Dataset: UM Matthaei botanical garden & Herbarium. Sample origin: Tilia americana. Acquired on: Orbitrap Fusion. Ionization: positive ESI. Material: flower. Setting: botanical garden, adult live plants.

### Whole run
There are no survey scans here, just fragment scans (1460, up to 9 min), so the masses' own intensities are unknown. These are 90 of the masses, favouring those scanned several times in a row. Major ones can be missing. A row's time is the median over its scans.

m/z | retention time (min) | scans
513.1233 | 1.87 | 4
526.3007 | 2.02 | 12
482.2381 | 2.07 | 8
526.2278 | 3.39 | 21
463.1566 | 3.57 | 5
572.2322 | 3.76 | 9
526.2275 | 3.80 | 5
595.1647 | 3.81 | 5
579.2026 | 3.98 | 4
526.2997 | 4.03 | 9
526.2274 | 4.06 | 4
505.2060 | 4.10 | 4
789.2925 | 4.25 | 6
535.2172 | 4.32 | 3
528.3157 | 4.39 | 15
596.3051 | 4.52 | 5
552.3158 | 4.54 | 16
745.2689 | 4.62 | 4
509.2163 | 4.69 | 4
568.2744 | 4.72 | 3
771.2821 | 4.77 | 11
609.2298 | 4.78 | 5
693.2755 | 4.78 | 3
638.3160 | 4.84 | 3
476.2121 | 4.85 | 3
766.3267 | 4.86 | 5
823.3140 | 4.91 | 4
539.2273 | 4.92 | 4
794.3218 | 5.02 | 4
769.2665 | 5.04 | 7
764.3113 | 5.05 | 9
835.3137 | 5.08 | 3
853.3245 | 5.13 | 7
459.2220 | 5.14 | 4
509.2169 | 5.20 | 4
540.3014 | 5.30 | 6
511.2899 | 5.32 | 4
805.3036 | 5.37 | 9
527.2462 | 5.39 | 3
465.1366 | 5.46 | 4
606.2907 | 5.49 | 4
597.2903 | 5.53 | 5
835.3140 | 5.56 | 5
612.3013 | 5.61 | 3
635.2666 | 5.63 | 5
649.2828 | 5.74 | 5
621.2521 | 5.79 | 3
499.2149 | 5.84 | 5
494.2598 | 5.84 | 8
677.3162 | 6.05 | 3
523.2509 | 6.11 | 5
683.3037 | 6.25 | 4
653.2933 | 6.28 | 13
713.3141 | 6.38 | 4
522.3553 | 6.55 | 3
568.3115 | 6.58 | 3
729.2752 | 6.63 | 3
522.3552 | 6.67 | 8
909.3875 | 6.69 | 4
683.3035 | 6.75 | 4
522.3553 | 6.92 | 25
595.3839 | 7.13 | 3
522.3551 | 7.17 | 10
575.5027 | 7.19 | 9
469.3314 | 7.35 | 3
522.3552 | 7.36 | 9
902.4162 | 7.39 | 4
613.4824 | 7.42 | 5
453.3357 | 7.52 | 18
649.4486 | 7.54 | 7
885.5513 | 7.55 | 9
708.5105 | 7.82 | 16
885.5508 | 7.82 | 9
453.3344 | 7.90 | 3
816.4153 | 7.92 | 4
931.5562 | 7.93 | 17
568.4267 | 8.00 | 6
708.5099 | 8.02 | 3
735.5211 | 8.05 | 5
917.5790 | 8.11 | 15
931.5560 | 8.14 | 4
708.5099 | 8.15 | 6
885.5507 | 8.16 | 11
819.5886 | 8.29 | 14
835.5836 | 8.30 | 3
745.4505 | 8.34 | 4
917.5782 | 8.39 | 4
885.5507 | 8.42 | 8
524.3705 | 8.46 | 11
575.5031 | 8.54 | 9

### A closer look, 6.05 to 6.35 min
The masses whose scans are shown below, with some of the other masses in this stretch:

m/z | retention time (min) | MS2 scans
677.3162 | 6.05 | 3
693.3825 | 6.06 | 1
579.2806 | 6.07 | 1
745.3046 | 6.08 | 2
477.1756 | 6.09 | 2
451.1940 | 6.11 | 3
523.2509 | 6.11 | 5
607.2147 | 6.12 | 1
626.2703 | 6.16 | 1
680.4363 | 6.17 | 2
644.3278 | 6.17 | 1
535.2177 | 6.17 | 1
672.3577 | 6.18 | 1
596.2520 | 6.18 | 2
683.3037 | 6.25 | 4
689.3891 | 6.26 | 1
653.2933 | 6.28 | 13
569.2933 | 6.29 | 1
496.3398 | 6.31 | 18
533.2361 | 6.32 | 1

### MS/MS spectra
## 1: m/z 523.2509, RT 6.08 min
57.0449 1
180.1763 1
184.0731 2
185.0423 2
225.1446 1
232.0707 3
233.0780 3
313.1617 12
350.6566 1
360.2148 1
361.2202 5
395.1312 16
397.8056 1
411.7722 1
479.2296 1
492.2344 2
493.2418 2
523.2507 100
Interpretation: Ranked ion formulas (unconfirmed): C25H40NaO10+, score 0.40. Losses from the precursor: CH2O to 493.2418.

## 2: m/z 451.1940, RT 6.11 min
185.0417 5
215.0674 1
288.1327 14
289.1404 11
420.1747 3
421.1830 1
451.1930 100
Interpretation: [M+Na]+ of C21H32O9; a weak lead is CCCCOCC=Cc1cc(OC)c(OC2OC(CO)C(O)C(O)C2O)c(OC)c1 or something close to it. Estimated probability 0.65. Class: Organooxygen compounds.
Peaks:
451.1930 = C21H32NaO9+ (precursor)
421.1830 = C20H30NaO8+ loss of CH2O
420.1747 = C20H29NaO8+•
289.1404 = C15H22NaO4+
288.1327 = C15H21NaO4+•
215.0674 = C11H12NaO3+
185.0417 = C6H10NaO5+

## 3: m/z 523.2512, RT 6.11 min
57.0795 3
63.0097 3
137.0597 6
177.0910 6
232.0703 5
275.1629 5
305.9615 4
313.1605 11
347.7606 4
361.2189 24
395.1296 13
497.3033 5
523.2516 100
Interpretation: Tentative composition C27H39O10+. A better scan would help confirm this.

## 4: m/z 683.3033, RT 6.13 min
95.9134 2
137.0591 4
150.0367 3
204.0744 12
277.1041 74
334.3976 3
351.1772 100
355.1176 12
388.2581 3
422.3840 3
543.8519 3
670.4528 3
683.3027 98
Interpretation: Ranked ion formulas (unconfirmed): C32H47N2O14+, score 0.08.

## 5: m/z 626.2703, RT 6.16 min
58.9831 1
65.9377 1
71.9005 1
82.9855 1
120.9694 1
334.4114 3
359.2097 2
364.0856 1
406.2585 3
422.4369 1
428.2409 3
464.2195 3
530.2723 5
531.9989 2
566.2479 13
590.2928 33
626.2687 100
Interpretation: Losses from the precursor: HCl to 590.2928, C2H4O2 to 566.2479.

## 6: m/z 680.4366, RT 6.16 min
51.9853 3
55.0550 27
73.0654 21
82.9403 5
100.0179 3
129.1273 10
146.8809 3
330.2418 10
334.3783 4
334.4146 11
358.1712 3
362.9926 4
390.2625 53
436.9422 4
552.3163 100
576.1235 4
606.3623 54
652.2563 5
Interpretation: Ranked ion formulas (unconfirmed): C37H62NO10+, score 0.68. If right, neutral C37H58O10, [M+NH4]+. Assuming C37H62NO10+: assigned ions: 606.3623 C33H52NO9+, 552.3163 C29H46NO9+, 390.2625 C23H36NO4+, 330.2418 C21H32NO2+, 129.1273 C8H17O+, 73.0654 C4H9O+, 55.0550 C4H7+.

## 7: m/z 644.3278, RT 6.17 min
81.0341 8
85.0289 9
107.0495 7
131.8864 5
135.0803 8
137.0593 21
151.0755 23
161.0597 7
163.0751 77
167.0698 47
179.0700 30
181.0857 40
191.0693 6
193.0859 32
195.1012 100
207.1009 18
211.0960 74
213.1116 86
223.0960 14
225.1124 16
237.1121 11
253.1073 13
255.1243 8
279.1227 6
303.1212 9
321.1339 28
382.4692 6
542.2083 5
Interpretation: Ion C31H50NO13+, likely [M+NH4]+ of C31H46O13; structure open. Estimated probability 0.96.
Peaks:
321.1339 = C17H21O6+
279.1227 = C15H19O5+
253.1073 = C13H17O5+
237.1121 = C13H17O4+
225.1124 = C12H17O4+
223.0960 = C12H15O4+
213.1116 = C11H17O4+
211.0960 = C11H15O4+
207.1009 = C12H15O3+
195.1012 = C11H15O3+
193.0859 = C11H13O3+
181.0857 = C10H13O3+
179.0700 = C10H11O3+
167.0698 = C9H11O3+
163.0751 = C10H11O2+
161.0597 = C10H9O2+
151.0755 = C9H11O2+
137.0593 = C8H9O2+
135.0803 = C9H11O+
107.0495 = C7H7O+
85.0289 = C4H5O2+
81.0341 = C5H5O+

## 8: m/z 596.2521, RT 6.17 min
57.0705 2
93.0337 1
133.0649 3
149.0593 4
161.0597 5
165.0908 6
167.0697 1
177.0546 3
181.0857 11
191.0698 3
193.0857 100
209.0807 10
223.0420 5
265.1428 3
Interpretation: Ranked ion formulas (unconfirmed): C25H42NO15+, score 0.45.

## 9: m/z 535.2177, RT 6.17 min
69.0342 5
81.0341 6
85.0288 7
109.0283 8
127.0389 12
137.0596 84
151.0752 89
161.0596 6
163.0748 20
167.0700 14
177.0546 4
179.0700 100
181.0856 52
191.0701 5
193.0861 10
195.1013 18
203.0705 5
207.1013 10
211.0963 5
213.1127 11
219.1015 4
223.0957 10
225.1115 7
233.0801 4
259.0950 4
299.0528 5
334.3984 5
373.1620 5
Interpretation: Composition C27H35O11+; not identified further. Estimated probability 0.99.
Peaks:
233.0801 = C13H13O4+
225.1115 = C12H17O4+
223.0957 = C12H15O4+
213.1127 = C11H17O4+
211.0963 = C11H15O4+
207.1013 = C12H15O3+
203.0705 = C12H11O3+
195.1013 = C11H15O3+
193.0861 = C11H13O3+
191.0701 = C11H11O3+
181.0856 = C10H13O3+
179.0700 = C10H11O3+
177.0546 = C10H9O3+
167.0700 = C9H11O3+
163.0748 = C10H11O2+
161.0596 = C10H9O2+
151.0752 = C9H11O2+
137.0596 = C8H9O2+
127.0389 = C6H7O3+
109.0283 = C6H5O2+
85.0288 = C4H5O2+
81.0341 = C5H5O+
69.0342 = C4H5O+

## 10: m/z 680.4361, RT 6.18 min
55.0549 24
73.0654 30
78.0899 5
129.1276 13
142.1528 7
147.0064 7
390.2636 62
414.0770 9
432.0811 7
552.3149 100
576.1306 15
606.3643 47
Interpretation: Ranked ion formulas (unconfirmed): C37H62NO10+, score 0.61. Assuming C37H62NO10+: assigned product ions: 606.3643 C33H52NO9+, 552.3149 C29H46NO9+, 390.2636 C23H36NO4+, 129.1276 C8H17O+, 73.0654 C4H9O+, 55.0549 C4H7+.

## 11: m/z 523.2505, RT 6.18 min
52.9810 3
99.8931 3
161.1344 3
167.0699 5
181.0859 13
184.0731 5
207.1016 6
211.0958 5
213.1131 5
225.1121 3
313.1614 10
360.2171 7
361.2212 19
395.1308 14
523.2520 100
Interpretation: Tentative composition C25H40NaO10+. This ion alone may not settle the call. Estimated probability 0.70.
Peaks:
523.2520 = C25H40NaO10+ (precursor)
395.1308 = C17H24NaO9+
313.1614 = C14H26NaO6+
225.1121 = C12H17O4+
213.1131 = C11H17O4+
211.0958 = C11H15O4+
207.1016 = C12H15O3+
181.0859 = C10H13O3+
167.0699 = C9H11O3+

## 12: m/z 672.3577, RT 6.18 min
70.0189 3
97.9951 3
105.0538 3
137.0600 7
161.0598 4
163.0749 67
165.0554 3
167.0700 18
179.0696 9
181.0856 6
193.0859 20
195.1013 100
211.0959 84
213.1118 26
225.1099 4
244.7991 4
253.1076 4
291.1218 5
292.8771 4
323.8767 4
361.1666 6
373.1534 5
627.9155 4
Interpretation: Ranked ion formulas (unconfirmed): C33H54NO13+, score 0.37.

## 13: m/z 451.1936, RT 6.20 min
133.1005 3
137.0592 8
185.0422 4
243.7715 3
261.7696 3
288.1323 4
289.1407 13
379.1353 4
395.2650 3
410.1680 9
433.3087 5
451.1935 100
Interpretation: Tentative composition C21H32NaO9+. Estimated probability 0.86.
Peaks:
451.1935 = C21H32NaO9+ (precursor)
379.1353 = C17H24NaO8+ loss of C4H8O
289.1407 = C15H22NaO4+
288.1323 = C15H21NaO4+•
185.0422 = C6H10NaO5+
137.0592 = C8H9O2+
133.1005 = C10H13+

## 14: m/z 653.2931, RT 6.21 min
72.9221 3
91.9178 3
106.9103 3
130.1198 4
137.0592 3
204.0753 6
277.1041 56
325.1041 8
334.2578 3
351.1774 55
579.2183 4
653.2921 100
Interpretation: Tentative composition C34H46NaO11+. Estimated probability 0.52.
Peaks:
653.2921 = C34H46NaO11+ (precursor)
579.2183 = C30H36NaO10+ loss of C4H10O
351.1774 = C17H28NaO6+
325.1041 = C17H18NaO5+
277.1041 = C13H18NaO5+
204.0753 = C10H13NaO3+•
137.0592 = C8H9O2+

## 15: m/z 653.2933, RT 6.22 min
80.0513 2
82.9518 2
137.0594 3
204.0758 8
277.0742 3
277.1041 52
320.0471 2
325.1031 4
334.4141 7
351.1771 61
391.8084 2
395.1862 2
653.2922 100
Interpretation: Tentative composition C34H46NaO11+. Estimated probability 0.52.
Peaks:
653.2922 = C34H46NaO11+ (precursor)
351.1771 = C17H28NaO6+
277.1041 = C13H18NaO5+
204.0758 = C10H13NaO3+•
137.0594 = C8H9O2+

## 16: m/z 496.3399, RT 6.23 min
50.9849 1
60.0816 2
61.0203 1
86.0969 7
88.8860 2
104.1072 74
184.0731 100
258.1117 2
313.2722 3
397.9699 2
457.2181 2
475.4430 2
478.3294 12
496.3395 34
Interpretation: Lipid: LPC 16:0 (C24H50NO7P, [M+H]+).
Peaks:
496.3395 = C24H51NO7P+ (precursor)
478.3294 = C24H49NO6P+ loss of H2O
184.0731 = C5H15NO4P+
104.1072 = C5H14NO+
86.0969 = C5H12N+

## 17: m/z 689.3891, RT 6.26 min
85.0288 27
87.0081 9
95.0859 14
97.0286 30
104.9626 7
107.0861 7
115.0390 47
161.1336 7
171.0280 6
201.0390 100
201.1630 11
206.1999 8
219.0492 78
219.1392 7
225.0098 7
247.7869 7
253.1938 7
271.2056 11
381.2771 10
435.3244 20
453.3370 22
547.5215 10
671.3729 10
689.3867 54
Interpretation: Tentative composition C38H57O11+. Estimated probability 0.51.
Peaks:
689.3867 = C38H57O11+ (precursor)
453.3370 = C30H45O3+
435.3244 = C30H43O2+
271.2056 = C19H27O+
219.1392 = C14H19O2+
219.0492 = C8H11O7+
201.1630 = C15H21+
201.0390 = C8H9O6+
171.0280 = C7H7O5+
161.1336 = C12H17+
115.0390 = C5H7O3+
107.0861 = C8H11+
97.0286 = C5H5O2+
95.0859 = C7H11+
87.0081 = C3H3O3+
85.0288 = C4H5O2+

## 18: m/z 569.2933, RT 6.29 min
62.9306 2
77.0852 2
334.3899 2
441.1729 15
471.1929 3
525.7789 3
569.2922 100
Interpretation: Ion C27H46NaO11+, likely [M+Na]+ of C27H46O11; structure open. A better scan would help confirm this. Estimated probability 0.84.
Peaks:
569.2922 = C27H46NaO11+ (precursor)
441.1729 = C19H30NaO10+

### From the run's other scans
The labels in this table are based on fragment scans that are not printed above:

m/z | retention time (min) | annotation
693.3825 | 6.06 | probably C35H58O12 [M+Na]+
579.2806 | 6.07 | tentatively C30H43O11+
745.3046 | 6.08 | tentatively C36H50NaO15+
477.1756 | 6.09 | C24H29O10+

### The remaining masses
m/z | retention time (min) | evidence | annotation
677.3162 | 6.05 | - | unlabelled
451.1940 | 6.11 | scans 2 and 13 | tentatively CCCCOCC=Cc1cc(OC)c(OC2OC(CO)C(O)C(O)C2O)c(OC)c1 or an isomer, C21H32O9 [M+Na]+
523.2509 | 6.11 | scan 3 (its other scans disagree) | tentatively C27H39O10+
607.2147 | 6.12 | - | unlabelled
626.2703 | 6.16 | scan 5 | unlabelled
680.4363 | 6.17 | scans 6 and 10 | unlabelled
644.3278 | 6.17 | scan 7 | probably C31H46O13 [M+NH4]+
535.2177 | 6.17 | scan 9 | C27H35O11+
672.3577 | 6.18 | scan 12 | unlabelled
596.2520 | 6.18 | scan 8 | unlabelled
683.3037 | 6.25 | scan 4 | unlabelled
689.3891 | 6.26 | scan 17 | tentatively C38H57O11+
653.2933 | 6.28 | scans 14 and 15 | tentatively C34H46NaO11+
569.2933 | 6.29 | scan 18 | probably C27H46O11 [M+Na]+
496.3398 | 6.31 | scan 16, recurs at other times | LPC 16:0, C24H50NO7P [M+H]+ (perhaps background, or a peak's tail)
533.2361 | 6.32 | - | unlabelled